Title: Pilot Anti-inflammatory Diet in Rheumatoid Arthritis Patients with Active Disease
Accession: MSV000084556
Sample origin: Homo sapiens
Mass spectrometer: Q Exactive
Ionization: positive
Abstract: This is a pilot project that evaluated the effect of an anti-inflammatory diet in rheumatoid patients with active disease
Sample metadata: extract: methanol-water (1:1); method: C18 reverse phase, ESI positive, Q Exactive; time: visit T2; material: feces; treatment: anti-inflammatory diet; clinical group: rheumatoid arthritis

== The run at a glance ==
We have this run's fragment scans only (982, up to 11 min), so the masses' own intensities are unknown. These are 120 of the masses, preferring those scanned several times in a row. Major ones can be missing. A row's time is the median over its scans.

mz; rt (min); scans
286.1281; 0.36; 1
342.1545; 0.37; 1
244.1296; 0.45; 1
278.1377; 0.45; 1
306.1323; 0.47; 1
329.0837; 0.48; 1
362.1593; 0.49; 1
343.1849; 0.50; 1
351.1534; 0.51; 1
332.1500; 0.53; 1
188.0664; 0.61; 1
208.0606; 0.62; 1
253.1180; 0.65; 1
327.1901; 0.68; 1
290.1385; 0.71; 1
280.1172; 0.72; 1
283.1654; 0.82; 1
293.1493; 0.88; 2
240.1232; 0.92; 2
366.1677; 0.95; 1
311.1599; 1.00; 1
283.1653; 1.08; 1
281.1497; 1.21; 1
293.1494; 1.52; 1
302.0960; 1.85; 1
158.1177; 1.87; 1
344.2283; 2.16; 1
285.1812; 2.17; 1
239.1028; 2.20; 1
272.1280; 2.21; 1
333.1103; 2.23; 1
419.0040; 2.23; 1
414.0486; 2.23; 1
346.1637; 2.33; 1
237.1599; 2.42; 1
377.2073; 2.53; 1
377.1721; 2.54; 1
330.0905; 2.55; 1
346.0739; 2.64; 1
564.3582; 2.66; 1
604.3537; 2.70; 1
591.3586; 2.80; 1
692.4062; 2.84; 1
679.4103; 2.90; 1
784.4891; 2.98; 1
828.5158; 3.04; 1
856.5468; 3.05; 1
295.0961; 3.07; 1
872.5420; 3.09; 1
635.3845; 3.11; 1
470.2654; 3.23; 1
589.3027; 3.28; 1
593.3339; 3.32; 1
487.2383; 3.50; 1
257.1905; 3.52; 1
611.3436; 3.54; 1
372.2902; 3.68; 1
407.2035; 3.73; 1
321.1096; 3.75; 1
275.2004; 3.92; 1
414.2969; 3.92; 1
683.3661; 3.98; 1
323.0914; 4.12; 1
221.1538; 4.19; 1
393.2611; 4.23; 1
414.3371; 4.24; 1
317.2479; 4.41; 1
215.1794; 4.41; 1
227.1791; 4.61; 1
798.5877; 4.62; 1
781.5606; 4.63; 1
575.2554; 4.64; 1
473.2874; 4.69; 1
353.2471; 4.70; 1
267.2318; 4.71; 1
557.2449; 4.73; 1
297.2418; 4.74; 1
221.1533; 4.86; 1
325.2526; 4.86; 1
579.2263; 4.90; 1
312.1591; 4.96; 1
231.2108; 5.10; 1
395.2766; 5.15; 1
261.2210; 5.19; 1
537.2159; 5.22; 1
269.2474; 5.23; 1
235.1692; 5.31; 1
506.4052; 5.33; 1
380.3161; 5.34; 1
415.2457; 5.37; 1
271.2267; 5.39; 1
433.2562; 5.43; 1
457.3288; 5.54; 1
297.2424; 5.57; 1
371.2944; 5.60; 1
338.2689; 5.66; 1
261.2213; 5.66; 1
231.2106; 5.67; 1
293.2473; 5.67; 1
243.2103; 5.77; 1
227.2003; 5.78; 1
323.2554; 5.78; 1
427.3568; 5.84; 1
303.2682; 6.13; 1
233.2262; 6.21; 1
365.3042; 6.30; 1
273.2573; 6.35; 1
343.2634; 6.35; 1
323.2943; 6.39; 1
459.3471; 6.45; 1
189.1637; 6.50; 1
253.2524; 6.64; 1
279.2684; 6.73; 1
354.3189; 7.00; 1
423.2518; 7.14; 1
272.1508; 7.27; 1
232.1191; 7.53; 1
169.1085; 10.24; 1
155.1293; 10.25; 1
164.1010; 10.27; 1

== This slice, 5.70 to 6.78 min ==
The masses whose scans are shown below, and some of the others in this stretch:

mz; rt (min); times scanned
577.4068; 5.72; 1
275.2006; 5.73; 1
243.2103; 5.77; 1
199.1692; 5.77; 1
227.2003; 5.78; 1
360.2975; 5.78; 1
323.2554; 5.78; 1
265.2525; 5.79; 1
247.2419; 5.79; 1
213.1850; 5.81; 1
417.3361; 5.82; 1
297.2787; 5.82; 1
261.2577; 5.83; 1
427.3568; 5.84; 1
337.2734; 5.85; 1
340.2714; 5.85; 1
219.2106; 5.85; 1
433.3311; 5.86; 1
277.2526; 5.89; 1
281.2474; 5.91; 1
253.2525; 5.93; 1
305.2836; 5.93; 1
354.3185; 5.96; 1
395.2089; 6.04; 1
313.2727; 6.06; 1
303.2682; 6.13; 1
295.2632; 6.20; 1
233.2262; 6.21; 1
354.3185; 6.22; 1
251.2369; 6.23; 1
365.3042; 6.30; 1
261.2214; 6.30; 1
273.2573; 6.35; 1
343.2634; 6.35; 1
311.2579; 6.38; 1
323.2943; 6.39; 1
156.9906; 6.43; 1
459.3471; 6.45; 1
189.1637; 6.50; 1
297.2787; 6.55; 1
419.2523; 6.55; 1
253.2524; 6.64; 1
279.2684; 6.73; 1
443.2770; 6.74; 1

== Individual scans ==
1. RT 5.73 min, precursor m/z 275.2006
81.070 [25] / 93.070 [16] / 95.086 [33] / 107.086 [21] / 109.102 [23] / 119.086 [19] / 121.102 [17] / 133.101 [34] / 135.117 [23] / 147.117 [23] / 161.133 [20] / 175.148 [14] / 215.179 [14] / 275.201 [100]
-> Formula only (level 4): ion C18H27O2+; adduct uncertain.
Peak assignments:
  275.201: C18H27O2+ precursor
  215.179: C16H23+ loss of C2H4O2
  175.148: C13H19+
  161.133: C12H17+
  147.117: C11H15+
  135.117: C10H15+
  133.101: C10H13+
  121.102: C9H13+
  119.086: C9H11+
  109.102: C8H13+
  107.086: C8H11+
  95.086: C7H11+
  93.070: C7H9+
  81.070: C6H9+

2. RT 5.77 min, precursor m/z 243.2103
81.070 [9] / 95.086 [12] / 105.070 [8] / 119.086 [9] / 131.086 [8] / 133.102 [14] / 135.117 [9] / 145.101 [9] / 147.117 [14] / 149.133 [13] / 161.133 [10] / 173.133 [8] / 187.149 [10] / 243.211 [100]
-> Composition C18H27+; not identified further.
Peak assignments:
  243.211: C18H27+ precursor
  187.149: C14H19+ loss of C4H8
  173.133: C13H17+ loss of C5H10
  161.133: C12H17+ loss of C6H10
  149.133: C11H17+ loss of C7H10
  147.117: C11H15+ loss of C7H12
  145.101: C11H13+ loss of C7H14
  135.117: C10H15+
  133.102: C10H13+
  131.086: C10H11+
  119.086: C9H11+
  105.070: C8H9+
  95.086: C7H11+
  81.070: C6H9+

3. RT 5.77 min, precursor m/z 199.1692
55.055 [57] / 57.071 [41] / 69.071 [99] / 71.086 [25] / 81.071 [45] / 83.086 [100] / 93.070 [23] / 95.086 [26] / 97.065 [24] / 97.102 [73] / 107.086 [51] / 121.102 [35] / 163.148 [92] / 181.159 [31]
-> Composition C12H23O2+; not identified further.
Peak assignments:
  181.159: C12H21O+ loss of H2O
  163.148: C12H19+ loss of 2 H2O
  121.102: C9H13+
  107.086: C8H11+
  97.102: C7H13+
  97.065: C6H9O+
  95.086: C7H11+
  93.070: C7H9+
  83.086: C6H11+
  81.071: C6H9+
  71.086: C5H11+
  69.071: C5H9+
  57.071: C4H9+
  55.055: C4H7+

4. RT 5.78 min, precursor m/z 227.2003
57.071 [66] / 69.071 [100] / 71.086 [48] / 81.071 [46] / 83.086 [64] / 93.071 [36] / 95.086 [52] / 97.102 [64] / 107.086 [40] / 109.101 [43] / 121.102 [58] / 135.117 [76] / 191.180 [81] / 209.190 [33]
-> Composition C14H27O2+; not identified further.
Peak assignments:
  209.190: C14H25O+ loss of H2O
  191.180: C14H23+ loss of 2 H2O
  121.102: C9H13+
  109.101: C8H13+
  107.086: C8H11+
  97.102: C7H13+
  95.086: C7H11+
  93.071: C7H9+
  83.086: C6H11+
  81.071: C6H9+
  71.086: C5H11+
  69.071: C5H9+
  57.071: C4H9+

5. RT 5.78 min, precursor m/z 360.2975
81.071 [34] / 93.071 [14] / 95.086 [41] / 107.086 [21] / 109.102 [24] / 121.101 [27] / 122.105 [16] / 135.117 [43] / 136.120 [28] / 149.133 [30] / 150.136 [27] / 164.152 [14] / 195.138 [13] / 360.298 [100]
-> [M+H-H2O]+ of C24H40O3; a weak lead is Lithocholic acid, CC(CCC(=O)O)C1CCC2C3CCC4CC(O)CCC4(C)C3CCC12C or something close to it. The selected precursor is its M+1 isotope peak.

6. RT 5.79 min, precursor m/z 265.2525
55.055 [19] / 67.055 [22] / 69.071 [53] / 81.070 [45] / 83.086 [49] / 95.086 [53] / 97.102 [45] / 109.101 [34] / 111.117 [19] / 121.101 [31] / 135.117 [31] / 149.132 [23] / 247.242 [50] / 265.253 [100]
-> Lipid FA 18:1 (C18H34O2, [M+H-H2O]+), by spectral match. Double-bond position and branching are not determined.
Peak assignments:
  265.253: C18H33O+ precursor
  247.242: C18H31+ loss of H2O
  149.132: C11H17+
  135.117: C10H15+
  121.101: C9H13+
  111.117: C8H15+
  109.101: C8H13+
  97.102: C7H13+
  95.086: C7H11+
  83.086: C6H11+
  81.070: C6H9+
  69.071: C5H9+
  67.055: C5H7+
  55.055: C4H7+

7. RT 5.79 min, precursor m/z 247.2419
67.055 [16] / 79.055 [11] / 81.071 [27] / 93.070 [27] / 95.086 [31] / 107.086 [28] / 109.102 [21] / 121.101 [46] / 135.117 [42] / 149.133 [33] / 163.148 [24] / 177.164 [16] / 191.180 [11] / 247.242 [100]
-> Comes out with scan 6, and the two masses fit one molecule, C18H34O2, as [M+H-H2O]+ there and [M+H-2H2O]+ here. That would make the ion C18H31+.
Peak assignments:
  247.242: C18H31+ precursor
  191.180: C14H23+ loss of C4H8
  177.164: C13H21+ loss of C5H10
  163.148: C12H19+ loss of C6H12
  149.133: C11H17+ loss of C7H14
  135.117: C10H15+
  121.101: C9H13+
  109.102: C8H13+
  107.086: C8H11+
  95.086: C7H11+
  93.070: C7H9+
  81.071: C6H9+
  79.055: C6H7+
  67.055: C5H7+

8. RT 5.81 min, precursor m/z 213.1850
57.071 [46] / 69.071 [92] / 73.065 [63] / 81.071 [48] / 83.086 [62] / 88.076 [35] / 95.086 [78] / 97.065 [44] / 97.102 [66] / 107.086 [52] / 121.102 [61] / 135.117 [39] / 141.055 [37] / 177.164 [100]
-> Composition C13H25O2+; not identified further.
Possible structures (probability):
  13-Hydroxytridecanoic acid, O=C(O)CCCCCCCCCCCCO as [M+H-H2O]+: 4%
  delta-Tridecalactone, CCCCCCCCC1CCCC(=O)O1 as [M+H]+: 4%
  8-hydroxytridecanoic acid, CCCCCC(O)CCCCCCC(=O)O as [M+H-H2O]+: 3%
  not listed: 89%
Peak assignments:
  177.164: C13H21+ loss of 2 H2O
  135.117: C10H15+
  107.086: C8H11+
  97.102: C7H13+
  97.065: C6H9O+
  95.086: C7H11+
  83.086: C6H11+
  81.071: C6H9+
  73.065: C4H9O+
  69.071: C5H9+
  57.071: C4H9+

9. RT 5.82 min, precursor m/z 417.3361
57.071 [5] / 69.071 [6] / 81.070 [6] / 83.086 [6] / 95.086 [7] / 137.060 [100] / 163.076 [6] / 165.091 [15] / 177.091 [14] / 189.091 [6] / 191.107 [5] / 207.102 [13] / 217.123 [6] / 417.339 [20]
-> Composition C27H45O3+; not identified further.
Peak assignments:
  417.339: C27H45O3+ precursor
  217.123: C14H17O2+
  207.102: C12H15O3+
  191.107: C12H15O2+
  189.091: C12H13O2+
  177.091: C11H13O2+
  165.091: C10H13O2+
  163.076: C10H11O2+
  137.060: C8H9O2+
  95.086: C7H11+
  83.086: C6H11+
  81.070: C6H9+
  69.071: C5H9+
  57.071: C4H9+

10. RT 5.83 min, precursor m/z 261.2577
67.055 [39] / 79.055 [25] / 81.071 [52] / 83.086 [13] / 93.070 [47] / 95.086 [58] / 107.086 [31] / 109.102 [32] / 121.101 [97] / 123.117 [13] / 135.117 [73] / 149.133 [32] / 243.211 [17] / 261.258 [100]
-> Composition C19H33+; not identified further.
Peak assignments:
  261.258: C19H33+ precursor
  149.133: C11H17+
  135.117: C10H15+
  123.117: C9H15+
  121.101: C9H13+
  109.102: C8H13+
  107.086: C8H11+
  95.086: C7H11+
  93.070: C7H9+
  83.086: C6H11+
  81.071: C6H9+
  79.055: C6H7+
  67.055: C5H7+

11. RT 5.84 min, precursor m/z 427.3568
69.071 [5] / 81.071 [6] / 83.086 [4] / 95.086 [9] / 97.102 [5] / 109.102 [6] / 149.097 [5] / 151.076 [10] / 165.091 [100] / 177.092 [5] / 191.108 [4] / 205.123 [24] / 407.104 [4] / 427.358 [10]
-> Composition C29H47O2+; not identified further. Class: Prenol lipids.
Peak assignments:
  427.358: C29H47O2+ precursor
  205.123: C13H17O2+
  177.092: C11H13O2+
  165.091: C10H13O2+
  151.076: C9H11O2+
  149.097: C10H13O+
  109.102: C8H13+
  97.102: C7H13+
  95.086: C7H11+
  81.071: C6H9+
  69.071: C5H9+

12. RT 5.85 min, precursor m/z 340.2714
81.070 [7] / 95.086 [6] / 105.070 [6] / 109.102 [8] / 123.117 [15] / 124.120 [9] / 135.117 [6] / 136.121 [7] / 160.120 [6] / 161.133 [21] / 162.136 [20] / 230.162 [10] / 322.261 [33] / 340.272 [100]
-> Composition C24H35O+; not identified further. The selected precursor is its M+1 isotope peak.

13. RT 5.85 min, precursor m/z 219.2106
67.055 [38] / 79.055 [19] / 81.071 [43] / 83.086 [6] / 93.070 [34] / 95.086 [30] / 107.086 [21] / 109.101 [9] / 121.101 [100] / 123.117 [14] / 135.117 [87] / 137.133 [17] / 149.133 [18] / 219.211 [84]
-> Composition C16H27+; not identified further.
Peak assignments:
  219.211: C16H27+ precursor
  149.133: C11H17+ loss of C5H10
  137.133: C10H17+ loss of C6H10
  135.117: C10H15+ loss of C6H12
  123.117: C9H15+ loss of C7H12
  121.101: C9H13+ loss of C7H14
  109.101: C8H13+
  107.086: C8H11+
  95.086: C7H11+
  93.070: C7H9+
  83.086: C6H11+
  81.071: C6H9+
  79.055: C6H7+
  67.055: C5H7+

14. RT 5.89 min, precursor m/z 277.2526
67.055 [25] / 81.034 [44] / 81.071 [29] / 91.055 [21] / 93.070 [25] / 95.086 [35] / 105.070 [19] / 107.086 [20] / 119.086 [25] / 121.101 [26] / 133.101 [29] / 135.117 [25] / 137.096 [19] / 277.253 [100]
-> Composition C19H33O+; not identified further.
Peak assignments:
  277.253: C19H33O+ precursor
  137.096: C9H13O+
  135.117: C10H15+
  133.101: C10H13+
  121.101: C9H13+
  119.086: C9H11+
  107.086: C8H11+
  105.070: C8H9+
  95.086: C7H11+
  93.070: C7H9+
  91.055: C7H7+
  81.071: C6H9+
  81.034: C5H5O+
  67.055: C5H7+

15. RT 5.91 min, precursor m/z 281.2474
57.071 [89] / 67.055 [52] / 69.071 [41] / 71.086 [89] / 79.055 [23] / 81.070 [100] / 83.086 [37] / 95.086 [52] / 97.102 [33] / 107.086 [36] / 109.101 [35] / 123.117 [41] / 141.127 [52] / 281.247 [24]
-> Composition C18H33O2+; not identified further.
Peak assignments:
  281.247: C18H33O2+ precursor
  141.127: C9H17O+
  123.117: C9H15+
  109.101: C8H13+
  107.086: C8H11+
  97.102: C7H13+
  95.086: C7H11+
  83.086: C6H11+
  81.070: C6H9+
  79.055: C6H7+
  71.086: C5H11+
  69.071: C5H9+
  67.055: C5H7+
  57.071: C4H9+

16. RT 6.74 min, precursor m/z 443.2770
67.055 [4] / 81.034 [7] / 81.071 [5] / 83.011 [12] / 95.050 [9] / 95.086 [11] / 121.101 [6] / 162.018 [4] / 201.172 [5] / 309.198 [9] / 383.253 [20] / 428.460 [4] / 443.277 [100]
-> C25H40NaO5+; most likely C25H40O5 as [M+Na]+. No structure assigned.
Peak assignments:
  443.277: C25H40NaO5+ precursor
  121.101: C9H13+
  95.086: C7H11+
  95.050: C6H7O+
  83.011: C2H4NaO2+
  81.071: C6H9+
  81.034: C5H5O+
  67.055: C5H7+

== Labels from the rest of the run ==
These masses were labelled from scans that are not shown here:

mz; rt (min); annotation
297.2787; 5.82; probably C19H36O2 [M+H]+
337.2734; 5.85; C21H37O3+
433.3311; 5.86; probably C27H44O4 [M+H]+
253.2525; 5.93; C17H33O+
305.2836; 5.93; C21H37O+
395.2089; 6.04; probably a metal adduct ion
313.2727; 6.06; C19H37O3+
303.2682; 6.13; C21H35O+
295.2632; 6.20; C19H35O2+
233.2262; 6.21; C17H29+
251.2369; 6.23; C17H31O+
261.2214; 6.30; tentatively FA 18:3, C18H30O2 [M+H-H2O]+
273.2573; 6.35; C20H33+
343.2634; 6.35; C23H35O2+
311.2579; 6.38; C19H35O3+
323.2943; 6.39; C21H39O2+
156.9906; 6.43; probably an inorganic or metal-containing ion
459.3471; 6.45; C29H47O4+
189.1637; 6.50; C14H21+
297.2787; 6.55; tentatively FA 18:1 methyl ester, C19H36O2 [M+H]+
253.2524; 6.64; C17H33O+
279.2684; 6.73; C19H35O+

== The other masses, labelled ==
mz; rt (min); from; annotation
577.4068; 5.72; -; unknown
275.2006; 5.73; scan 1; C18H27O2+
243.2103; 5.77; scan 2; C18H27+
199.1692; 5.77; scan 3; C12H23O2+
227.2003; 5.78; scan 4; C14H27O2+
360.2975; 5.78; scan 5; perhaps an isotope peak of C24H39O2+
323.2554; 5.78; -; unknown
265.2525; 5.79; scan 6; putatively FA 18:1, C18H34O2 [M+H-H2O]+
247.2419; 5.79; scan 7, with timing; probably [M+H-2H2O]+ of the molecule that gives 265.2525 (putatively FA 18:1)
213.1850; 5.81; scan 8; C13H25O2+
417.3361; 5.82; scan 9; C27H45O3+
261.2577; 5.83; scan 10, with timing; probably [M+H-2H2O]+ of the molecule that gives 297.2787 (C19H36O2)
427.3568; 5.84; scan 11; C29H47O2+
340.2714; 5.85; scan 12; perhaps an isotope peak of C24H35O+
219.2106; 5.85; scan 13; C16H27+
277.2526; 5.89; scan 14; C19H33O+
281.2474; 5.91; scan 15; C18H33O2+
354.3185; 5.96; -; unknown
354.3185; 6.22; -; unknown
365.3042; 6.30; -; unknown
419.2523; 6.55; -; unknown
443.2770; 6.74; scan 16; probably C25H40O5 [M+Na]+

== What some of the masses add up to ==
- At 5.79 min, 2 masses probably come from one molecule, putatively FA 18:1 (C18H34O2): 265.2525 [M+H-H2O]+ and 247.2419 [M+H-2H2O]+.
- At 5.82 min, 2 masses probably come from one molecule, C19H36O2: 297.2787 [M+H]+ and 261.2577 [M+H-2H2O]+.